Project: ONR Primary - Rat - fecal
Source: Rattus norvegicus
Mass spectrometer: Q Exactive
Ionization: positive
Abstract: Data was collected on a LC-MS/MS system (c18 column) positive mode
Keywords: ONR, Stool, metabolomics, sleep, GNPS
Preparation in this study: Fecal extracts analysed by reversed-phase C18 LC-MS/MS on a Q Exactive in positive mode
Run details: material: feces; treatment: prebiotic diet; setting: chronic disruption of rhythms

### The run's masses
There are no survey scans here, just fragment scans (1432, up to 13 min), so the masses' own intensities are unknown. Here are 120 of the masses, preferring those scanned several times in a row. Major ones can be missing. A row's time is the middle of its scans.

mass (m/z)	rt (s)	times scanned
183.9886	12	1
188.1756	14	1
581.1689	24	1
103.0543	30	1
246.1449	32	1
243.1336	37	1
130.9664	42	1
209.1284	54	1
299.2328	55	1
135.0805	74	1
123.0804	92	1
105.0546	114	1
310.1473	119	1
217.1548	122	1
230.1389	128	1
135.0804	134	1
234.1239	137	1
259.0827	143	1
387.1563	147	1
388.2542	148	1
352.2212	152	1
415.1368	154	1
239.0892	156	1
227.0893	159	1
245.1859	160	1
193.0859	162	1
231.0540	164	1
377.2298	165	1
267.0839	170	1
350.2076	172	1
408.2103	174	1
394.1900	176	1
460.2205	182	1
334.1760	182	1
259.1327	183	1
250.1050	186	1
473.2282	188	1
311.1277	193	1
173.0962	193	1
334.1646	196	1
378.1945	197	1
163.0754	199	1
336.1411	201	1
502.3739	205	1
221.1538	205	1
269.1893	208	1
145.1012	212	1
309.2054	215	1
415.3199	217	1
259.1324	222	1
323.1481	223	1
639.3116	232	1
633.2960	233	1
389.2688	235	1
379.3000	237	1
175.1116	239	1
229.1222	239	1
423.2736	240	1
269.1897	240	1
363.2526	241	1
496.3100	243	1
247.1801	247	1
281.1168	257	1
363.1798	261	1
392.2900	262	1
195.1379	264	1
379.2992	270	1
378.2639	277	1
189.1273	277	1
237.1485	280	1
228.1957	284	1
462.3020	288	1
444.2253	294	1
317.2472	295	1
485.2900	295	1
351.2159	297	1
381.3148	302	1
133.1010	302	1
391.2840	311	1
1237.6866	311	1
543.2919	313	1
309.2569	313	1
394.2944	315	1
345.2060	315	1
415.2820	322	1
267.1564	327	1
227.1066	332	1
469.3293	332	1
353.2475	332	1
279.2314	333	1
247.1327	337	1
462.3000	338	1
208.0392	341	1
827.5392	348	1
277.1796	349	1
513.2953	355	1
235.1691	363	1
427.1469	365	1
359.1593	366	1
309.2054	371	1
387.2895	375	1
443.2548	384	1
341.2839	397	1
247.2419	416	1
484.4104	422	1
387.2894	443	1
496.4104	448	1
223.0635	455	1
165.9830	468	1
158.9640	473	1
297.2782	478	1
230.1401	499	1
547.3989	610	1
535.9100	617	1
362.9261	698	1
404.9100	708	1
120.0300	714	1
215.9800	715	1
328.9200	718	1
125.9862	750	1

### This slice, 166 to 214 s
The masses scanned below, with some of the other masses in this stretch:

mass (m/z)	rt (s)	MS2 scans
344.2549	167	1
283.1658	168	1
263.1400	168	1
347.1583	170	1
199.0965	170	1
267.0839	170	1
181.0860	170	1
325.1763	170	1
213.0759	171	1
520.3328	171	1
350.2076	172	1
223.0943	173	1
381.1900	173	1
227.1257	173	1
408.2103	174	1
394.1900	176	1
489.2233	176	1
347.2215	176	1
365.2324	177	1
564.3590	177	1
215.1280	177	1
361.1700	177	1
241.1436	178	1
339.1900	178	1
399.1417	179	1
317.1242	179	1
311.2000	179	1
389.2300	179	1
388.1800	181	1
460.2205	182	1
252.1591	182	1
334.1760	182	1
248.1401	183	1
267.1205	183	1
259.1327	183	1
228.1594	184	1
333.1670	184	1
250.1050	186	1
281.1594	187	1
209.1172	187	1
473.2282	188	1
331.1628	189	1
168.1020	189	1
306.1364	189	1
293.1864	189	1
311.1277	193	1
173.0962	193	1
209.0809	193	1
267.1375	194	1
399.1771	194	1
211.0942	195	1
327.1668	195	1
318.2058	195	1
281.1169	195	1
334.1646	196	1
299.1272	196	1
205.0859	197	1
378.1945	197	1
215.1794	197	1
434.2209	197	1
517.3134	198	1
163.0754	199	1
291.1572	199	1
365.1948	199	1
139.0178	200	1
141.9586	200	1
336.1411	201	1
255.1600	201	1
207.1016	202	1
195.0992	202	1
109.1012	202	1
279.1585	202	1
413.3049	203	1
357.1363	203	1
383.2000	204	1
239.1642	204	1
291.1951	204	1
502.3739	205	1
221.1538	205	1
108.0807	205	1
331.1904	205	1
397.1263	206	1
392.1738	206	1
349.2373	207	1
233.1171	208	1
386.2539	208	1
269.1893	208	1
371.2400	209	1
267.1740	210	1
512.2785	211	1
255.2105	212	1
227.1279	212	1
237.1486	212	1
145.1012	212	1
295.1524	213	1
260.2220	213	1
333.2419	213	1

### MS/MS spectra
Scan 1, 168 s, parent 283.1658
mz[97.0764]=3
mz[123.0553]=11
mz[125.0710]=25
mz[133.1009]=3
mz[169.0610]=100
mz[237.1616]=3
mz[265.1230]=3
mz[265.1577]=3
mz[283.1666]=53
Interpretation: Ranked ion formulas (unconfirmed): C14H23N2O4+, score 0.83. Top candidate: [M+H]+ of C14H22N2O4. Assuming C14H23N2O4+: assigned ions: 169.0610 C7H9N2O3+, 125.0710 C6H9N2O+, 123.0553 C6H7N2O+.

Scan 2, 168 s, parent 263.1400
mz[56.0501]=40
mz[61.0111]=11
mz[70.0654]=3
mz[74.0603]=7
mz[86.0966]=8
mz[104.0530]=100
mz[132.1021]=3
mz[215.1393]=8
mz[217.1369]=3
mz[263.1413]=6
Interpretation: Fragments with one fitting formula: 86.0966 C5H12N+, 74.0603 C3H8NO+, 56.0501 C3H6N+.

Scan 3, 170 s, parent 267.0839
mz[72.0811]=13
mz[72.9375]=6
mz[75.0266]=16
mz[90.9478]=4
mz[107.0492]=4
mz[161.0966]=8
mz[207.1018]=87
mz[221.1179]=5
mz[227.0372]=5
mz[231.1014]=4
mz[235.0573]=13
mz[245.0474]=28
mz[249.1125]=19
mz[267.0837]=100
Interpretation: Composition C11H16NaO6+; not identified further. This ion alone may not settle the call. Much of the strong signal is not assigned to this ion.

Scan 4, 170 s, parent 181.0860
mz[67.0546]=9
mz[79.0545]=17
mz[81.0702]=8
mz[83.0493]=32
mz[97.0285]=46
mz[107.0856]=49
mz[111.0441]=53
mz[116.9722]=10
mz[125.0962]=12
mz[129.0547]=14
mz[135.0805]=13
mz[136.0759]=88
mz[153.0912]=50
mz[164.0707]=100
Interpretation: Best ion formula, uncertain: C10H13O3+. Confidence 0.73.
Peaks: 67.0546 C5H7+; 79.0545 C6H7+; 81.0702 C6H9+; 83.0493 C5H7O+ loss of C5H6O2; 97.0285 C5H5O2+ loss of C5H8O; 107.0856 C8H11+ loss of C2H2O3; 111.0441 C6H7O2+ loss of C4H6O; 125.0962 C8H13O+ loss of C2O2; 129.0547 C6H9O3+ loss of C4H4; 135.0805 C9H11O+ loss of CH2O2; 153.0912 C9H13O2+ loss of CO

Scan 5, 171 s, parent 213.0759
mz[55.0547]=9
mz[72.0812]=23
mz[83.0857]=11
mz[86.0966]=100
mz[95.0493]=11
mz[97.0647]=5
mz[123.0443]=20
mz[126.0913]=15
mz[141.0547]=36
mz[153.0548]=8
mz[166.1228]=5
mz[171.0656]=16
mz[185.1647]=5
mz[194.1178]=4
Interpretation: Precursor loses C2H2O to 171.0656. Fragments with one fitting formula: 153.0548 C8H9O3+, 141.0547 C7H9O3+, 123.0443 C7H7O2+, 95.0493 C6H7O+, 83.0857 C6H11+, 55.0547 C4H7+.

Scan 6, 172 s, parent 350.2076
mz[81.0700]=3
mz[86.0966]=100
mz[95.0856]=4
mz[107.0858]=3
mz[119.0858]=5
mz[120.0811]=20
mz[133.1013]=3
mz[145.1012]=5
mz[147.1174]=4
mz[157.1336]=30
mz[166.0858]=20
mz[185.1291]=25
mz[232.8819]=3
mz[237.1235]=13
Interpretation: [M+H]+ of C18H27N3O4; probably Ile-Ala-Phe, CCC(C)C(N)C(=O)NC(C)C(=O)NC(Cc1ccccc1)C(=O)O or a near isomer. Confidence 0.72.
Peaks: 86.0966 C5H12N+; 95.0856 C7H11+; 119.0858 C9H11+; 120.0811 C8H10N+; 145.1012 C11H13+; 157.1336 C8H17N2O+; 166.0858 C9H12NO2+; 185.1291 C9H17N2O2+; 237.1235 C12H17N2O3+

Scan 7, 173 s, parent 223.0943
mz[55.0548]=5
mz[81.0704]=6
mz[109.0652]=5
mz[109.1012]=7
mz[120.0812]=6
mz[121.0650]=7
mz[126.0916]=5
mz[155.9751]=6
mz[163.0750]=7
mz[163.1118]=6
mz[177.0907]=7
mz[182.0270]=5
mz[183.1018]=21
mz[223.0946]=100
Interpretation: Fragments with one fitting formula: 120.0812 C8H10N+, 109.1012 C8H13+, 109.0652 C7H9O+, 81.0704 C6H9+, 55.0548 C4H7+. Commonly read as 120.0812 (phenylalanine immonium), though other structures fit.

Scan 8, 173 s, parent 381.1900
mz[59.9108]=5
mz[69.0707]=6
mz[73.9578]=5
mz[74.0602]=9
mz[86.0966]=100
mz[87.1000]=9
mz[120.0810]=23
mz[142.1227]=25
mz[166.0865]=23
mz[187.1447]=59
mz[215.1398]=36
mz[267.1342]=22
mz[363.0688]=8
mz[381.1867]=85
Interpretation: Fragments with one fitting formula: 142.1227 C8H16NO+, 120.0810 C8H10N+, 86.0966 C5H12N+, 74.0602 C3H8NO+. Commonly read as 120.0810 (phenylalanine immonium), 86.0966 (leucine or isoleucine immonium), though other structures fit.

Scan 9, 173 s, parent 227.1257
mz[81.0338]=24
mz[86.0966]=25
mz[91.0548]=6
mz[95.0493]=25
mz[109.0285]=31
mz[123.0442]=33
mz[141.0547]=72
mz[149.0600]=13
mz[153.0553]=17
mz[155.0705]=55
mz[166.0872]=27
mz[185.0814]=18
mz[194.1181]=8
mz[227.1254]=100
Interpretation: Fragments with one fitting formula: 166.0872 C9H12NO2+, 155.0705 C8H11O3+, 153.0553 C8H9O3+, 86.0966 C5H12N+. Commonly read as 86.0966 (leucine or isoleucine immonium), though other structures fit.

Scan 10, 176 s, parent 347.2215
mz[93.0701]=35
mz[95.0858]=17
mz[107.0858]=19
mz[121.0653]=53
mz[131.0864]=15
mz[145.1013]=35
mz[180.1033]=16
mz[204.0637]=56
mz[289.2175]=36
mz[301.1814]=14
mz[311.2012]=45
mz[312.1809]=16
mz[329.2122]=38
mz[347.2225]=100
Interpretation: Precursor loses H2O to 329.2122, 2 H2O to 311.2012. Fragments with one fitting formula: 145.1013 C11H13+, 131.0864 C10H11+, 121.0653 C8H9O+, 107.0858 C8H11+, 95.0858 C7H11+, 93.0701 C7H9+.

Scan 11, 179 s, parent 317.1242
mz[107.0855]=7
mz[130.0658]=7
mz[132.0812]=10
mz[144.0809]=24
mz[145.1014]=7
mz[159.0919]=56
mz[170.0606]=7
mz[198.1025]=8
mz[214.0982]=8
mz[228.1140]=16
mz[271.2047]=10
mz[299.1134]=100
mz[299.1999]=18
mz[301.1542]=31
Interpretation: Best ion formula, uncertain: C15H17N4O4+. Confidence 0.52.
Peaks: 107.0855 C8H11+; 130.0658 C9H8N+; 132.0812 C9H10N+; 144.0809 C10H10N+; 145.1014 C11H13+; 159.0919 C10H11N2+; 170.0606 C11H8NO+; 198.1025 C12H12N3+; 214.0982 C12H12N3O+; 228.1140 C13H14N3O+ loss of C2H3NO3; 299.1134 C15H15N4O3+ loss of H2O

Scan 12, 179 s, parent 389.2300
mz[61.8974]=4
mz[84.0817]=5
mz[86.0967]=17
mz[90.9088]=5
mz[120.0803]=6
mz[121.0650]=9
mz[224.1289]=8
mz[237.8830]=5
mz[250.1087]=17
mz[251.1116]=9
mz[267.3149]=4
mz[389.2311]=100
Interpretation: Fragments with one fitting formula: 121.0650 C8H9O+, 120.0803 C8H10N+, 86.0967 C5H12N+. Commonly read as 120.0803 (phenylalanine immonium), 86.0967 (leucine or isoleucine immonium), though other structures fit.

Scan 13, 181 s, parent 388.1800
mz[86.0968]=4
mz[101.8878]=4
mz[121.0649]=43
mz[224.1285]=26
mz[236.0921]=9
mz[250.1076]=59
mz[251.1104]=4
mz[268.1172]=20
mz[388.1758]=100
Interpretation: Fragments with one fitting formula: 121.0649 C8H9O+, 86.0968 C5H12N+. Ranked ion formulas (unconfirmed): C18H30NO6S+, score 0.16.

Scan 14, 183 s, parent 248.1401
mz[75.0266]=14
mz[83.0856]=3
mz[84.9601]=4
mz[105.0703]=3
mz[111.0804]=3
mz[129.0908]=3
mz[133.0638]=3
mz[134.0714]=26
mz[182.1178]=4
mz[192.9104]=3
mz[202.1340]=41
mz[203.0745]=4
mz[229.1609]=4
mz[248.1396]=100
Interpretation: Likely formula C13H17N3O2 ([M+H]+, ion C13H18N3O2+). Confidence 0.78.
Peaks: 83.0856 C6H11+; 105.0703 C8H9+; 111.0804 C7H11O+; 129.0908 C7H13O2+; 134.0714 C7H8N3+; 182.1178 C10H16NO2+ loss of C3H2N2; 202.1340 C12H16N3+ loss of CH2O2; 248.1396 C13H18N3O2+ (precursor)

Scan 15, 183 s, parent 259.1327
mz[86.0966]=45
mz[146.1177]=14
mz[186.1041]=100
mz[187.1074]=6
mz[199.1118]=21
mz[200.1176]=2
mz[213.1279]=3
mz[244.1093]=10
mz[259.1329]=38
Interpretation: Precursor loses C2H4O2 to 199.1118. Fragments with one fitting formula: 86.0966 C5H12N+. Commonly read as 86.0966 (leucine or isoleucine immonium), though other structures fit.

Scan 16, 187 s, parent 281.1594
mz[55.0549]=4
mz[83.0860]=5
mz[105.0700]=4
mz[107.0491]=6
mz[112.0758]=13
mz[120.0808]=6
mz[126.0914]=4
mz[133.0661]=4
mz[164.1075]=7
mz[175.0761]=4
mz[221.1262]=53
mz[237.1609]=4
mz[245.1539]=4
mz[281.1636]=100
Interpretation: Fragments with one fitting formula: 164.1075 C10H14NO+, 126.0914 C7H12NO+, 120.0808 C8H10N+, 112.0758 C6H10NO+, 83.0860 C6H11+, 55.0549 C4H7+.

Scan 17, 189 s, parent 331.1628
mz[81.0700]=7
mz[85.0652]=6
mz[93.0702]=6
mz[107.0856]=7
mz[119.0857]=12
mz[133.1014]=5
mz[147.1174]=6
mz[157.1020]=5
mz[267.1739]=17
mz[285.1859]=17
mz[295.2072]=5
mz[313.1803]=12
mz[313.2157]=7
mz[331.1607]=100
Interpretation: Fragments with one fitting formula: 157.1020 C12H13+, 147.1174 C11H15+, 133.1014 C10H13+, 119.0857 C9H11+, 107.0856 C8H11+, 93.0702 C7H9+, 85.0652 C5H9O+, 81.0700 C6H9+.

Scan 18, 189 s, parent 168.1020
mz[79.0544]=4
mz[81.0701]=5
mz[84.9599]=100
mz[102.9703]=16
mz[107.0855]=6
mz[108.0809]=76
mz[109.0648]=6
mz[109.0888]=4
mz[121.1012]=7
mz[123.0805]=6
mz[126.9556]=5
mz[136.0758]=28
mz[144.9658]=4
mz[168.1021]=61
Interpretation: Best ion formula, uncertain: C9H14NO2+.

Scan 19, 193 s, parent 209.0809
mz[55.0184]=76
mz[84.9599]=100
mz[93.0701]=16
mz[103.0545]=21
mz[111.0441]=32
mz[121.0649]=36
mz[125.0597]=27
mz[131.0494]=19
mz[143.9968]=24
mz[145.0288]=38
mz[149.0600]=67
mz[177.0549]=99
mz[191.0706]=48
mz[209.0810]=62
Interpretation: Composition C11H13O4+; not identified further. Confidence 1.00.
Peaks: 55.0184 C3H3O+; 93.0701 C7H9+; 103.0545 C8H7+; 111.0441 C6H7O2+ loss of C5H6O2; 121.0649 C8H9O+ loss of C3H4O3; 125.0597 C7H9O2+ loss of C4H4O2; 131.0494 C9H7O+ loss of C2H6O3; 145.0288 C9H5O2+; 149.0600 C9H9O2+ loss of C2H4O2; 177.0549 C10H9O3+ loss of CH4O; 191.0706 C11H11O3+ loss of H2O; 209.0810 C11H13O4+ (precursor)

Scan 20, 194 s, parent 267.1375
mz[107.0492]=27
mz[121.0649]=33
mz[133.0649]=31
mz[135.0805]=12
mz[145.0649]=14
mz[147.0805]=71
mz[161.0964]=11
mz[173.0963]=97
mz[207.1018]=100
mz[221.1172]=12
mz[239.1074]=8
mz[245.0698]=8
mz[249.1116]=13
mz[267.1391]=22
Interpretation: Composition C18H19O2+; not identified further. Confidence 1.00.
Peaks: 107.0492 C7H7O+; 121.0649 C8H9O+; 133.0649 C9H9O+; 135.0805 C9H11O+; 145.0649 C10H9O+; 147.0805 C10H11O+; 161.0964 C11H13O+; 173.0963 C12H13O+ loss of C6H6O; 239.1074 C16H15O2+ loss of C2H4; 267.1391 C18H19O2+ (precursor)
Possible structures for C18H18O2 [M+H]+ (probability): 23% C=CCc1ccc2c(c1)C(C)C(c1ccc(O)cc1)O2; 3% Dienestrol, CC=C(C(=CC)c1ccc(O)cc1)c1ccc(O)cc1; 74% not listed

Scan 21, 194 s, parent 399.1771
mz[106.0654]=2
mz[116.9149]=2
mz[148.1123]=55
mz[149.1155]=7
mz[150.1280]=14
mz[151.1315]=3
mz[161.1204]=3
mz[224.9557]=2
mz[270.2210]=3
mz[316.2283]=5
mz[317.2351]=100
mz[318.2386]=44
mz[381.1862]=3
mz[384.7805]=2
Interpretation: Fragments with one fitting formula: 150.1280 C10H16N+, 148.1123 C10H14N+.

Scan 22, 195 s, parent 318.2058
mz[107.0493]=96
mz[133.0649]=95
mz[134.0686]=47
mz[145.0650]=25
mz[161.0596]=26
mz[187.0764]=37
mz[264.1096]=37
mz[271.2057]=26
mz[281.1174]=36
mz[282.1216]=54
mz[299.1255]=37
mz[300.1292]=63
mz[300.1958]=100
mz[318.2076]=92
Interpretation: Best ion formula, uncertain: C19H28NO3+. Confidence 0.62.
Peaks: 107.0493 C7H7O+; 133.0649 C9H9O+; 145.0650 C10H9O+; 161.0596 C10H9O2+; 187.0764 C12H11O2+; 300.1958 C19H26NO2+ loss of H2O; 318.2076 C19H28NO3+ (precursor)

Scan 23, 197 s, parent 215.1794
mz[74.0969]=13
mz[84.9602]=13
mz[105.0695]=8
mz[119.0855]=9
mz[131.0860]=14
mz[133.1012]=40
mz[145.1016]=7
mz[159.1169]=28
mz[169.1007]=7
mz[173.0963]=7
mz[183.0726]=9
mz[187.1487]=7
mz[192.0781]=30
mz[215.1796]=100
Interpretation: Precursor loses C2H4 to 187.1487, C4H8 to 159.1169. Fragments with one fitting formula: 159.1169 C12H15+, 145.1016 C11H13+, 133.1012 C10H13+, 131.0860 C10H11+, 119.0855 C9H11+, 105.0695 C8H9+.

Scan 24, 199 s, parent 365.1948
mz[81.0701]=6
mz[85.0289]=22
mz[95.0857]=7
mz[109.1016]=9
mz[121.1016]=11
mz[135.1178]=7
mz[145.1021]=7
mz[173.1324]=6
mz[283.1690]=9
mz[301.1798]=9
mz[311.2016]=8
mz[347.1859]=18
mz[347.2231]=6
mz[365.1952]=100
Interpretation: Likely formula C20H28O6 ([M+H]+, ion C20H29O6+). Confidence 0.81.
Peaks: 81.0701 C6H9+; 85.0289 C4H5O2+; 95.0857 C7H11+; 109.1016 C8H13+; 121.1016 C9H13+; 135.1178 C10H15+; 145.1021 C11H13+; 173.1324 C13H17+; 283.1690 C19H23O2+; 301.1798 C19H25O3+ loss of CH2O2 + H2O; 347.1859 C20H27O5+ loss of H2O; 365.1952 C20H29O6+ (precursor)
Possible structures for C20H28O6 [M+H]+ (probability): 7% C=C1CCC2C(C)(C(=O)O)CCCC2(C)C1CCC(=CC(=O)O)C(=O)O; 5% Andrographic acid, C=C1CCC2C(C)(CO)C(O)CCC2(C)C1C=CC(=CC(=O)O)C(=O)O; 5% Epinodosinol, C=C1C2CC(O)C3C(C2)(C(=O)OC2CCC(C)(C)C4C(O)OCC243)C1O; 3% CC12CCC3(O)OC(=O)C=C3C1CCC13CC(O)(CO)C(O)(CCC12)C3; 80% not listed

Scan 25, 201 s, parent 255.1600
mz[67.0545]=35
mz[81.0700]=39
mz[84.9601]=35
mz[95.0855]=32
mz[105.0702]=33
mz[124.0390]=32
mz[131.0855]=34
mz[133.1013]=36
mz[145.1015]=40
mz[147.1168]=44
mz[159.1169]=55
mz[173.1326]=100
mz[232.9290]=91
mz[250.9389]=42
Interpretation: Best ion formula, uncertain: C14H23O4+. A better scan would help confirm this. Confidence 0.59.
Peaks: 67.0545 C5H7+; 81.0700 C6H9+; 95.0855 C7H11+; 105.0702 C8H9+; 131.0855 C10H11+; 133.1013 C10H13+; 145.1015 C11H13+; 147.1168 C11H15+; 159.1169 C12H15+; 173.1326 C13H17+

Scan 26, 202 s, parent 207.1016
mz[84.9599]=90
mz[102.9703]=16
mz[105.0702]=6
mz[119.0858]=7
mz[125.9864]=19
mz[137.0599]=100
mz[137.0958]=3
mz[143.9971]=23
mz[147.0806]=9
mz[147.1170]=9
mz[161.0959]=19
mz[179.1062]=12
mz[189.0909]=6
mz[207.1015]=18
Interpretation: Composition C12H15O3+; not identified further. This ion alone may not settle the call.

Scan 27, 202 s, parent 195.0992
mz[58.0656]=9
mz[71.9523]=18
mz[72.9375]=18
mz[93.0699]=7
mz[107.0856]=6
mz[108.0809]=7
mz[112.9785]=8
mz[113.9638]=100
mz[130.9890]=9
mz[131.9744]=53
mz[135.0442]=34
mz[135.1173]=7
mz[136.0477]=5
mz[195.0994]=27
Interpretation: Best ion formula, uncertain: C9H16NaO3+. This spectrum alone may not be enough to confirm it. Much of the strong signal is not assigned to this ion.

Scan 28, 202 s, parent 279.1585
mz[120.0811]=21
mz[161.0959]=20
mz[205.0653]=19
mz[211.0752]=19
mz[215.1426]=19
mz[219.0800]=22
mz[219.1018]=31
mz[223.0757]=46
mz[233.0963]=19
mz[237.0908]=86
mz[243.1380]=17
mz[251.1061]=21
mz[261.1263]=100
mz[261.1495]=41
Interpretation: Precursor loses H2O to 261.1495, 2 H2O to 243.1380, CH2O2 + H2O to 215.1426. Fragments with one fitting formula: 120.0811 C8H10N+. Commonly read as 120.0811 (phenylalanine immonium), though other structures fit.

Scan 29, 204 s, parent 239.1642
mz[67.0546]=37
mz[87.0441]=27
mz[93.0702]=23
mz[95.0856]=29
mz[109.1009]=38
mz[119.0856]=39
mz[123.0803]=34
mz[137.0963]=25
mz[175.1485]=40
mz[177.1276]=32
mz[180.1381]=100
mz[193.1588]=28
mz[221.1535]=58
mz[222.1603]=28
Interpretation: Composition C14H23O3+; not identified further. Confidence 1.00.
Peaks: 67.0546 C5H7+; 87.0441 C4H7O2+; 93.0702 C7H9+; 95.0856 C7H11+; 109.1009 C8H13+; 119.0856 C9H11+; 123.0803 C8H11O+; 137.0963 C9H13O+; 175.1485 C13H19+ loss of CH2O2 + H2O; 177.1276 C12H17O+ loss of C2H6O2; 193.1588 C13H21O+ loss of CH2O2; 221.1535 C14H21O2+ loss of H2O

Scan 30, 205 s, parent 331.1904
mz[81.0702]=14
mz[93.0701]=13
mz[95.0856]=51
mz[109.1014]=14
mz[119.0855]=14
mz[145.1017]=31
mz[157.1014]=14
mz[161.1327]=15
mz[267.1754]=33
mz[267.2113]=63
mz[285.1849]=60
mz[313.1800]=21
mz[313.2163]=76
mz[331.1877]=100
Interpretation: Precursor loses H2O to 313.1800, CH2O2 to 285.1849, CH2O2 + H2O to 267.1754. Fragments with one fitting formula: 161.1327 C12H17+, 157.1014 C12H13+, 145.1017 C11H13+, 119.0855 C9H11+, 109.1014 C8H13+, 95.0856 C7H11+, 93.0701 C7H9+, 81.0702 C6H9+.

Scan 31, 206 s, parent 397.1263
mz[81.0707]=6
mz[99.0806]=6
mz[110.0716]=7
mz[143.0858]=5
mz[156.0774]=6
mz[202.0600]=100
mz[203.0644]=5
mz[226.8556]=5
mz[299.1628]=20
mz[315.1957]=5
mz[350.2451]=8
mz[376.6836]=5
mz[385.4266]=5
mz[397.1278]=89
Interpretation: Best ion formula, uncertain: C20H22NaO7+. A better scan would help confirm this. Confidence 0.54.
Peaks: 81.0707 C6H9+; 99.0806 C6H11O+; 143.0858 C11H11+; 202.0600 C10H11NaO3+•; 397.1278 C20H22NaO7+ (precursor)
Possible structures for C20H22O7 [M+Na]+ (probability): 27% Nortrachelogenin, COc1cc(CC2COC(=O)C2(O)Cc2ccc(O)c(OC)c2)ccc1O; 73% not listed

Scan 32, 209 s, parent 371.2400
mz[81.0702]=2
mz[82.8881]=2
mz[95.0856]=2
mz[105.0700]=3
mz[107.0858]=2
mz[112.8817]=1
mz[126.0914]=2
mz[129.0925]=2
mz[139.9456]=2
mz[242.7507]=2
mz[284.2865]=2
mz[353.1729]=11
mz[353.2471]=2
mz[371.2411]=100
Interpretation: Fragments with one fitting formula: 126.0914 C7H12NO+, 107.0858 C8H11+, 105.0700 C8H9+, 95.0856 C7H11+, 81.0702 C6H9+.

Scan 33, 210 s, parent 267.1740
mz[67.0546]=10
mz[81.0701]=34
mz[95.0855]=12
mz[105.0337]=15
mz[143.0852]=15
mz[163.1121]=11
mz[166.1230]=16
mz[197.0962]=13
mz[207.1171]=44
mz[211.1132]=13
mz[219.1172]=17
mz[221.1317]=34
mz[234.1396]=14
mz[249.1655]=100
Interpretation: Precursor loses C2H6O to 221.1317. Fragments with one fitting formula: 163.1121 C11H15O+, 143.0852 C11H11+, 95.0855 C7H11+, 81.0701 C6H9+, 67.0546 C5H7+.

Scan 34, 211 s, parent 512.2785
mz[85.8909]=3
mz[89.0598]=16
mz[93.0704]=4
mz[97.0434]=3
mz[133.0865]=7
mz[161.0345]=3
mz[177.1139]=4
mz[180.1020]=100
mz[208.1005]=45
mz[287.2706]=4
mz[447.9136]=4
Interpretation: Best ion formula, uncertain: C25H42N3O6S+. Confidence 0.50.
Peaks: 180.1020 C10H14NO2+; 208.1005 C8H18NO3S+; 287.2706 C16H35N2O2+

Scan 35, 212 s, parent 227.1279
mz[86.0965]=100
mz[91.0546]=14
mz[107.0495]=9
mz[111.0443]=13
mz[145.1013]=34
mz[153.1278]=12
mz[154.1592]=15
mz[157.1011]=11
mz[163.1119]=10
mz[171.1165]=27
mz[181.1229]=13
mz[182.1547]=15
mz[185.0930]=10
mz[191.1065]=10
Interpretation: Precursor loses 2 H2O to 191.1065, CH2O2 to 181.1229, CH2O2 + H2O to 163.1119, C2H2O3 to 153.1278. Fragments with one fitting formula: 163.1119 C11H15O+, 153.1278 C10H17O+, 111.0443 C6H7O2+, 107.0495 C7H7O+, 91.0546 C7H7+, 86.0965 C5H12N+. Commonly read as 86.0965 (leucine or isoleucine immonium), though other structures fit.

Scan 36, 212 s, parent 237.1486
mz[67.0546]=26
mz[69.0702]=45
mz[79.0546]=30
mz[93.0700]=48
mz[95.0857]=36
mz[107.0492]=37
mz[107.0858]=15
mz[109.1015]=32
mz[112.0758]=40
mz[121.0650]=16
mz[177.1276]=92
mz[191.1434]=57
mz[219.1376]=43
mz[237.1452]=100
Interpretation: Precursor loses H2O to 219.1376, CH2O2 to 191.1434, C2H4O2 to 177.1276. Fragments with one fitting formula: 121.0650 C8H9O+, 109.1015 C8H13+, 107.0858 C8H11+, 107.0492 C7H7O+, 95.0857 C7H11+, 93.0700 C7H9+, 79.0546 C6H7+, 69.0702 C5H9+, 67.0546 C5H7+.

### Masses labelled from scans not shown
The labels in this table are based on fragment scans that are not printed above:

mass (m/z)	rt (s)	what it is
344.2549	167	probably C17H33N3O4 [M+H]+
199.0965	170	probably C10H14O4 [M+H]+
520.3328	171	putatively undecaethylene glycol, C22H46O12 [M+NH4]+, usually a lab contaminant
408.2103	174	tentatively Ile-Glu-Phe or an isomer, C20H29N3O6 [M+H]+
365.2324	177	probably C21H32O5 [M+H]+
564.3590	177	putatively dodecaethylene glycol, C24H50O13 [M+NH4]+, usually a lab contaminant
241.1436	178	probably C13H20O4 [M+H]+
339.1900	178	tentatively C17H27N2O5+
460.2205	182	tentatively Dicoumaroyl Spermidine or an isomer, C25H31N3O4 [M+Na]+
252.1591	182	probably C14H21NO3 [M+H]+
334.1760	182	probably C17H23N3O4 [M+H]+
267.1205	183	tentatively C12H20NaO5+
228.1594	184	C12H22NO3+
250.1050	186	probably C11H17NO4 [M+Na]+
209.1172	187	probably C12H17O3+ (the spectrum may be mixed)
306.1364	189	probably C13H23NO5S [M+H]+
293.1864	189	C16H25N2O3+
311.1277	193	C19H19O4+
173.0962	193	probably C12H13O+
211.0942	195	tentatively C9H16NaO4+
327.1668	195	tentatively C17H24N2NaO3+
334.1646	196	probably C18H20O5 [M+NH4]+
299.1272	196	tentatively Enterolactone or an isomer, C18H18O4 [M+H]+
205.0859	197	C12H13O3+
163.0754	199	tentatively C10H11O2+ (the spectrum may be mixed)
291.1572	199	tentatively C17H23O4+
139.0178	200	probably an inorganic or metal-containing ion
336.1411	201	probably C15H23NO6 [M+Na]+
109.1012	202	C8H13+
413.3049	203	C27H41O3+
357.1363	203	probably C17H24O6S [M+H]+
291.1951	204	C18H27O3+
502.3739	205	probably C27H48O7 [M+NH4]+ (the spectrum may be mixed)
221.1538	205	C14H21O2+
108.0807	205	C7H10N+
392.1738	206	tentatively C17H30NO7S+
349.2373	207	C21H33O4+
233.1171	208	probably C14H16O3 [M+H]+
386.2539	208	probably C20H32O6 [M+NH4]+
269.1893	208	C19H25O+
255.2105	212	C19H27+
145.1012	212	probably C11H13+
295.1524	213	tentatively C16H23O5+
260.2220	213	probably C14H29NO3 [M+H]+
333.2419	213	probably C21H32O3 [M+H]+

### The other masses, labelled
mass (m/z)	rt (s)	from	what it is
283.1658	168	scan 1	unassigned
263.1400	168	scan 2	unassigned
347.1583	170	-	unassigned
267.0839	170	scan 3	probably C11H16NaO6+ (the spectrum may be mixed)
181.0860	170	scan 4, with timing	probably [M+H-H2O]+ of the molecule that gives 199.0965 (C10H14O4)
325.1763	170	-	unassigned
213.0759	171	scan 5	unassigned
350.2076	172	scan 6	likely Ile-Ala-Phe or an isomer, C18H27N3O4 [M+H]+
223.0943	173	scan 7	unassigned
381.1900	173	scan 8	unassigned
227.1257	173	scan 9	unassigned
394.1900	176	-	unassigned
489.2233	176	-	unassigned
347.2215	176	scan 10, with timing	probably [M+H-H2O]+ of the molecule that gives 365.2324 (C21H32O5)
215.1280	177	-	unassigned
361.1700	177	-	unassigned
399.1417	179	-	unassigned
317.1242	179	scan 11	tentatively C15H17N4O4+
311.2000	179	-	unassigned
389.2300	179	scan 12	unassigned
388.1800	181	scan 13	unassigned
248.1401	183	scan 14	probably C13H17N3O2 [M+H]+
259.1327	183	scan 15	unassigned
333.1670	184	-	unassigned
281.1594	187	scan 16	unassigned
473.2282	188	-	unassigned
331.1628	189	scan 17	unassigned
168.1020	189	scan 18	tentatively C9H14NO2+
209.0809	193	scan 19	C11H13O4+
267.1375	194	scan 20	C18H19O2+
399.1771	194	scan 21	unassigned
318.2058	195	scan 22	tentatively C19H28NO3+
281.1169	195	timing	probably [M+H-H2O]+ of the molecule that gives 299.1272 (tentatively Enterolactone or an isomer)
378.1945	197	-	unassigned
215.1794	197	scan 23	unassigned
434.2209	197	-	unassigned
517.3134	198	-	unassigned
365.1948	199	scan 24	probably C20H28O6 [M+H]+
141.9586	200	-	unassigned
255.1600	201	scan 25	tentatively C14H23O4+
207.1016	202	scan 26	probably C12H15O3+
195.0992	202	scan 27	tentatively C9H16NaO3+ (the spectrum may be mixed)
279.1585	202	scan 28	unassigned
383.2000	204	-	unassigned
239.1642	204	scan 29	C14H23O3+
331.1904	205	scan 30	unassigned
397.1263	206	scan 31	tentatively C20H22NaO7+
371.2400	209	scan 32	unassigned
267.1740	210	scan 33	unassigned
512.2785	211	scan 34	tentatively C25H42N3O6S+
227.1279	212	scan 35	unassigned
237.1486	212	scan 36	unassigned

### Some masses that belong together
- At 170 s, 2 masses probably come from one molecule, C10H14O4: 199.0965 [M+H]+ and 181.0860 [M+H-H2O]+.
- At 177 s, 2 masses probably come from one molecule, C21H32O5: 365.2324 [M+H]+ and 347.2215 [M+H-H2O]+.
- At 196 s, 2 masses probably come from one molecule, tentatively Enterolactone or an isomer (C18H18O4): 299.1272 [M+H]+ and 281.1169 [M+H-H2O]+.